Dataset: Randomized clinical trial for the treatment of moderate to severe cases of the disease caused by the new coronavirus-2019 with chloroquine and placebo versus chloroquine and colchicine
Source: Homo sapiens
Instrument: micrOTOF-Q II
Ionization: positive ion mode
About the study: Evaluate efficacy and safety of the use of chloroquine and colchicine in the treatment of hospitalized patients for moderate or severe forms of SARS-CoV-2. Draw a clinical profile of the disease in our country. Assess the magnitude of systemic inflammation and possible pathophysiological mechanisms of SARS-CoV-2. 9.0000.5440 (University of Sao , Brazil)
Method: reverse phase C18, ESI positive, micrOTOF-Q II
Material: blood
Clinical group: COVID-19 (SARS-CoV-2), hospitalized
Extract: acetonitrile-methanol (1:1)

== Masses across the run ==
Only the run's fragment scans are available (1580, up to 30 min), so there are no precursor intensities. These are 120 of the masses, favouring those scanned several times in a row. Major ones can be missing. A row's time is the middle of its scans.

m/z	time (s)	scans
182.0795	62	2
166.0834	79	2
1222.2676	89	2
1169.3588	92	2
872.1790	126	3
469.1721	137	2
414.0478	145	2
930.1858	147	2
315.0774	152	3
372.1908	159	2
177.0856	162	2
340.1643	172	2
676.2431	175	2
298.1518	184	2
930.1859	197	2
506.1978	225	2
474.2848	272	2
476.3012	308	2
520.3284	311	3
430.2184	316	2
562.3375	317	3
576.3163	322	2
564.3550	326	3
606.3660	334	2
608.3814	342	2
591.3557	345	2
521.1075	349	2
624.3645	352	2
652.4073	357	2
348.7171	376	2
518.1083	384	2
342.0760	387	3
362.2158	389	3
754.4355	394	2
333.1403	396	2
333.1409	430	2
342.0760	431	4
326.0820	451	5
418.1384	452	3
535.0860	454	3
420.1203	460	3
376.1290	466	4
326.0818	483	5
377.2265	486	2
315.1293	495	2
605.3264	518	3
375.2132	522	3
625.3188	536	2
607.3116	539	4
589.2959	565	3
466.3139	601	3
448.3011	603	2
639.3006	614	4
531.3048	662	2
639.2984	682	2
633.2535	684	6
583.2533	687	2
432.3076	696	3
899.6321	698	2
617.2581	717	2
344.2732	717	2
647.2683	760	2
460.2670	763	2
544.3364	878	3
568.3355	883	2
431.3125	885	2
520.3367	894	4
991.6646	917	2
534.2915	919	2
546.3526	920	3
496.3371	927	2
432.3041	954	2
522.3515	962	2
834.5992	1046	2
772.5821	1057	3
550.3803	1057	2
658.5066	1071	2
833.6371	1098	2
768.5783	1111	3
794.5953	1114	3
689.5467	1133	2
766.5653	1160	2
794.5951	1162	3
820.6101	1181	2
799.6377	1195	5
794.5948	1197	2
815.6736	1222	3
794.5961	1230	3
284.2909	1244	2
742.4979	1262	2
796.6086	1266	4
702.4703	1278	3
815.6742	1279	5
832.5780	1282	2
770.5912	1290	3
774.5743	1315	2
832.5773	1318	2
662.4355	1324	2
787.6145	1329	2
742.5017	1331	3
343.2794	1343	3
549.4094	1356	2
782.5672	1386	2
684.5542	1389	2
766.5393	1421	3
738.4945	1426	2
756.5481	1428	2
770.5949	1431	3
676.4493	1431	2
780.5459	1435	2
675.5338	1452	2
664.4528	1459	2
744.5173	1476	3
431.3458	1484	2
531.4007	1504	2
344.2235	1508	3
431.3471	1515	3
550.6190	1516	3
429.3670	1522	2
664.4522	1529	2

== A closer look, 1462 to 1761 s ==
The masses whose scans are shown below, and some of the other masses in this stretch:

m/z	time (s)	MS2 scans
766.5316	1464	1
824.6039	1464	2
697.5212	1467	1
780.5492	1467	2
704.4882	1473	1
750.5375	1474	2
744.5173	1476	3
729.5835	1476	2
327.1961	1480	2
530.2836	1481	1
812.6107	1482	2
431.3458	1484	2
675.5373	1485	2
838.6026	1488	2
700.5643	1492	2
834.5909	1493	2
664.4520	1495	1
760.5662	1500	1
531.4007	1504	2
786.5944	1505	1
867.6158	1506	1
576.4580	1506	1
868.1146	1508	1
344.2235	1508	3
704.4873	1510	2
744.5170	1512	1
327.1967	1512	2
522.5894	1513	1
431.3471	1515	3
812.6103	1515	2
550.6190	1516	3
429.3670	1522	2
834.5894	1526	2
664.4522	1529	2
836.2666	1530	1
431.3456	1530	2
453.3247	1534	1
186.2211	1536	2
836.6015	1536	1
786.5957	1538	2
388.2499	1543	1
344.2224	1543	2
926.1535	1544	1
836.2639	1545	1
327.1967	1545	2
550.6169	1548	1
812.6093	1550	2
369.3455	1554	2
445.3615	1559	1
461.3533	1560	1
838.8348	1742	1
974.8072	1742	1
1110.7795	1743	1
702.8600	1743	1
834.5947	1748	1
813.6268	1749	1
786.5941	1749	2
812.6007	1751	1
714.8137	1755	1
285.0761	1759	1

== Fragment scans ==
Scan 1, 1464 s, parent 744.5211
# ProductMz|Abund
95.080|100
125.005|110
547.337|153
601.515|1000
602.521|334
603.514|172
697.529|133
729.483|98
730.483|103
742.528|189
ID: Tentative formulas, best first: C40H74NO11+, score 0.20. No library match.

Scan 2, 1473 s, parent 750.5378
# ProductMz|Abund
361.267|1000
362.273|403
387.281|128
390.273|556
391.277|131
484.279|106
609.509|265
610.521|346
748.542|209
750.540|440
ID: The ion is C43H77NO7P+. (p = 0.97). Class: Glycerophospholipids.
Peak assignments:
- 390.273 C20H41NO4P+
- 484.279 C25H43NO6P+
- 750.540 precursor

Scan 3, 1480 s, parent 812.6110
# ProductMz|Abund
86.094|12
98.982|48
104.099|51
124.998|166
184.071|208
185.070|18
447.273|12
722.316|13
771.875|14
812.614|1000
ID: Lipid: PC 38:3 (C46H86NO8P, [M+H]+).
Peak assignments:
- 124.998 C2H6O4P+
- 184.071 C5H15NO4P+
- 812.614 precursor

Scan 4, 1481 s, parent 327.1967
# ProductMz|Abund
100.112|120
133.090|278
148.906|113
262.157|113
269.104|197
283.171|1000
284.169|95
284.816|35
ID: Tentative composition C14H31O8+. This scan alone may not settle the call. Some main peaks are unassigned, so the spectrum may be mixed.

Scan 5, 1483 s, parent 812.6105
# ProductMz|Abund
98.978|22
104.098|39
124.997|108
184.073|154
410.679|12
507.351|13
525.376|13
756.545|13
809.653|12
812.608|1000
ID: Level 3: PC 38:3 | C46H86NO8P | [M+H]+.
Peak assignments:
- 184.073 C5H15NO4P+
- 756.545 C42H79NO8P+ loss of C4H8
- 812.608 precursor

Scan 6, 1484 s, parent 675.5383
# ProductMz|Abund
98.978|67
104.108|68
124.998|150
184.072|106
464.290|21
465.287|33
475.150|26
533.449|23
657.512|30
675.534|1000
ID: [M+H]+ of SM 32:1;O2, C37H75N2O6P (rule-based lipid annotation).
Peak assignments:
- 104.108 C5H14NO+
- 124.998 C4HN2O3+
- 184.072 C5H15NO4P+
- 675.534 precursor

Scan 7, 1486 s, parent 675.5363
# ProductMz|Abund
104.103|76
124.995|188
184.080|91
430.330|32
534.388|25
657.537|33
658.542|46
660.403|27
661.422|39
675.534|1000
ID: Tentative composition C37H76N2O6P+. This scan alone may not settle the call.

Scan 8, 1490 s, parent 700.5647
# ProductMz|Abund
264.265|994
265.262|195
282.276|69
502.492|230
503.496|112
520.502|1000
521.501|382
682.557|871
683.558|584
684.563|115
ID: A weak lead: HexCer 34:1;O2, C40H77NO8, [M+H]+. This scan alone may not settle the call. (p = 0.58).
Peak assignments:
- 264.265 C18H34N+
- 282.276 C18H36NO+
- 502.492 C34H64NO+
- 520.502 C34H66NO2+
- 682.557 C40H76NO7+ loss of H2O

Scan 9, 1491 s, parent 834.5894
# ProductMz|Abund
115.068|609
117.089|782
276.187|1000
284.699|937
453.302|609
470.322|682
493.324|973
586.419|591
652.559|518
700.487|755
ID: Tentative composition C48H85NO8P+. This scan alone may not settle the call. (p = 0.71).
Peak assignments:
- 117.089 C6H13O2+
- 493.324 C25H50O7P+
- 586.419 C32H61NO6P+
- 700.487 C38H71NO8P+

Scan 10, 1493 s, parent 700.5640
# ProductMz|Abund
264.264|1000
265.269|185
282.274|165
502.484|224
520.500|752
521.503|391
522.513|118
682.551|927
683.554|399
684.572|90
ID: Tentative composition C40H78NO8+. This scan alone may not settle the call.

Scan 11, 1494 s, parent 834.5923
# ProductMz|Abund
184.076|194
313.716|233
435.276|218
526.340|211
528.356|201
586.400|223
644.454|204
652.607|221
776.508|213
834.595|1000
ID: Tentative composition C48H85NO8P+. This scan alone may not settle the call. (p = 0.70).
Peak assignments:
- 184.076 C12H10NO+
- 586.400 C35H57NO4P+
- 834.595 precursor

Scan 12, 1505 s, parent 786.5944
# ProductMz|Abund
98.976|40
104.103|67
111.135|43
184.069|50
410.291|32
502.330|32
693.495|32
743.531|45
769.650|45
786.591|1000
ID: Tentative composition C44H85NO8P+.

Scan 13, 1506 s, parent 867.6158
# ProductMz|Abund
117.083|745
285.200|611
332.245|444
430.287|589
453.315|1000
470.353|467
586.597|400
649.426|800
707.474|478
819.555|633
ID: No confident formula. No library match.

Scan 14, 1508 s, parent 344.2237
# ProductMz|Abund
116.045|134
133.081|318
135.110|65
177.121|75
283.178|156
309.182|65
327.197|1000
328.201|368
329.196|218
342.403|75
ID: Tentatively heptaethylene glycol, OCCOCCOCCOCCOCCOCCOCCO (C14H30O8, [M+NH4]+). This scan alone may not settle the call. (p = 0.66).
Peak assignments:
- 327.197 C14H31O8+ loss of NH3
Chance of each structure for C14H30O8 [M+NH4]+:
- heptaethylene glycol, OCCOCCOCCOCCOCCOCCOCCO (0.66)
- something else (0.34)

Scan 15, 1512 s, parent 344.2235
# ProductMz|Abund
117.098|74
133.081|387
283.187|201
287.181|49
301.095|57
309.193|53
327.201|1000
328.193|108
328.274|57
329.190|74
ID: Tentatively heptaethylene glycol, OCCOCCOCCOCCOCCOCCOCCO (C14H30O8, [M+NH4]+). This scan alone may not settle the call. (p = 0.68).
Peak assignments:
- 327.201 C14H31O8+ loss of NH3
- 328.193 C13H30NO8+ loss of CH4
Chance of each structure for C14H30O8 [M+NH4]+:
- heptaethylene glycol, OCCOCCOCCOCCOCCOCCOCCO (0.68)
- something else (0.32)

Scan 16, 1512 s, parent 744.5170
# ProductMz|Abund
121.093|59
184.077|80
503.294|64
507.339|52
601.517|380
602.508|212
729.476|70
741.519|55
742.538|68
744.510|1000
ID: Tentative formulas, best first: C40H75NO9P+, score 0.12. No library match.

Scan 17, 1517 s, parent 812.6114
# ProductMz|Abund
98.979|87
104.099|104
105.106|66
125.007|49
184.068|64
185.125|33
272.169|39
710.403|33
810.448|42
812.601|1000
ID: Tentative composition C46H87NO8P+. This scan alone may not settle the call.

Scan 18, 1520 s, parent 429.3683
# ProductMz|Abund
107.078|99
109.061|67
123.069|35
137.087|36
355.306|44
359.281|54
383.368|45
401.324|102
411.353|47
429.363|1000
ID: No confident formula. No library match.

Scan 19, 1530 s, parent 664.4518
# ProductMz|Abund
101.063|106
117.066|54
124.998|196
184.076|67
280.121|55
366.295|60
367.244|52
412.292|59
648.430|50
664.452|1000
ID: No confident formula. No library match.

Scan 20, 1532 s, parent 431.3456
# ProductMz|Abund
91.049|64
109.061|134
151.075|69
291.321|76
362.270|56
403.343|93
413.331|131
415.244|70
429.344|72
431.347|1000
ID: No confident formula. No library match.

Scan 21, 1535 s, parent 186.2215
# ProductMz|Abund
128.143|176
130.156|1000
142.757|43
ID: The ion is C12H28N+. This scan alone may not settle the call. Some main peaks are unassigned, so the spectrum may be mixed.

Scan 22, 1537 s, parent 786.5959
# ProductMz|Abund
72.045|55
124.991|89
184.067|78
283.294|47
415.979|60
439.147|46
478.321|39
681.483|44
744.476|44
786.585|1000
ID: Tentative composition C44H85NO8P+.

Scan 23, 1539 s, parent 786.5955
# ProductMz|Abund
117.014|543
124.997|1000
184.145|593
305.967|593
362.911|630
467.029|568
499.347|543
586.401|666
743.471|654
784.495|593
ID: Tentative composition C44H85NO8P+.

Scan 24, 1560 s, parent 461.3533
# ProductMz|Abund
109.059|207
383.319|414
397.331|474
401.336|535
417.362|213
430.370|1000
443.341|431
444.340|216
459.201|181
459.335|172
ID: Precursor loses H2O to 443.341, CO2 to 417.362. No confident formula. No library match.

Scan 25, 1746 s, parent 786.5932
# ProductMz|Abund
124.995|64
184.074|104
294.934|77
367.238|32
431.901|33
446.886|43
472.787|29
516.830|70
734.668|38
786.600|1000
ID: phosphatidylcholine; PC 36:2; C44H84NO8P; [M+H]+.

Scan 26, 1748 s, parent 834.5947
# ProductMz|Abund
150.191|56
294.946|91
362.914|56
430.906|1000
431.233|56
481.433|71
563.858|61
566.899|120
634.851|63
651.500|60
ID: Tentative composition C46H86NNaO8P+. This ion alone may not settle the call. Some main peaks are unassigned, so the spectrum may be mixed.

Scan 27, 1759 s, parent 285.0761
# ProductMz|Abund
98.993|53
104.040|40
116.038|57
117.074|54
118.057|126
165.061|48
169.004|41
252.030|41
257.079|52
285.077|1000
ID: No confident formula. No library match.

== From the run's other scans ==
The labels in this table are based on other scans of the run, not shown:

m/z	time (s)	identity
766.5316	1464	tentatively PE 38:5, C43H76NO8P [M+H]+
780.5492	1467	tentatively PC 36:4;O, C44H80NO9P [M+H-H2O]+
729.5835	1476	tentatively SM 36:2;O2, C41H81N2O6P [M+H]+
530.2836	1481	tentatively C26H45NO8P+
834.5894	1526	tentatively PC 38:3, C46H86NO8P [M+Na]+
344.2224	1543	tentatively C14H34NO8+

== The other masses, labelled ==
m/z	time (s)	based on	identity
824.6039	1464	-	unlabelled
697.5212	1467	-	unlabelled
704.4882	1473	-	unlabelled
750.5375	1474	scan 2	C43H77NO7P+
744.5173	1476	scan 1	unlabelled
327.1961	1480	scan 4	tentatively C14H31O8+ (the spectrum may be mixed)
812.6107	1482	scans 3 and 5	PC 38:3, C46H86NO8P [M+H]+
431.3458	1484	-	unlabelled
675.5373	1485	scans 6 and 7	SM 32:1;O2, C37H75N2O6P [M+H]+
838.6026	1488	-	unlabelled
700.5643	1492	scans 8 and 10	tentatively HexCer 34:1;O2, C40H77NO8 [M+H]+
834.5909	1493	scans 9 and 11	tentatively C48H85NO8P+
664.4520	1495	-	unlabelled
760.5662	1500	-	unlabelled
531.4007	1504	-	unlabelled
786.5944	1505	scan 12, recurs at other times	tentatively C44H85NO8P+ (perhaps background, or a peak's tail)
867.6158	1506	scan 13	unlabelled
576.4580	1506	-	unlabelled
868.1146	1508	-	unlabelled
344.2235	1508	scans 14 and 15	tentatively heptaethylene glycol, C14H30O8 [M+NH4]+, usually a lab contaminant
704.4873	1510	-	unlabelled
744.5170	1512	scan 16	unlabelled
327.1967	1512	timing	probably [M+H]+ of the molecule that gives 344.2235 (tentatively heptaethylene glycol), usually a lab contaminant
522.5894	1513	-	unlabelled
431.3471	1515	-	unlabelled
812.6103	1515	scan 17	tentatively C46H87NO8P+
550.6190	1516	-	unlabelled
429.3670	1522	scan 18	unlabelled
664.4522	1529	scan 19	unlabelled
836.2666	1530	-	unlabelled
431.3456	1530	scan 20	unlabelled
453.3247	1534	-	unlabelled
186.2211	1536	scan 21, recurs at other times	probably C12H28N+ (the spectrum may be mixed) (perhaps background, or a peak's tail)
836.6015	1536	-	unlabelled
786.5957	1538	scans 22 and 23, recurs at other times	tentatively C44H85NO8P+ (perhaps background, or a peak's tail)
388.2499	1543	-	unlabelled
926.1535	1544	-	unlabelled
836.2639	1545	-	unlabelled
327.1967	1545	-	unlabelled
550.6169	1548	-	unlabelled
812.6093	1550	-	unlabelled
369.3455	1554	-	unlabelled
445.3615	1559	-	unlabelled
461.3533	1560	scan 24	unlabelled
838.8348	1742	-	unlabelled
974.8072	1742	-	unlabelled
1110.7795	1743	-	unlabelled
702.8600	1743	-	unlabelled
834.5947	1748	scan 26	tentatively C46H86NNaO8P+ (the spectrum may be mixed)
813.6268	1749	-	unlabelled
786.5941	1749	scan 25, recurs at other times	PC 36:2, C44H84NO8P [M+H]+ (perhaps background, or a peak's tail)
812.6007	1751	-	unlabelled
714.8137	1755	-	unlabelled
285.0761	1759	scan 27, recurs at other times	unlabelled (perhaps background, or a peak's tail)

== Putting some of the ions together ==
- At 1508 s, 2 masses probably come from one molecule, tentatively heptaethylene glycol (C14H30O8), usually a lab contaminant: 344.2235 [M+NH4]+ and 327.1967 [M+H]+.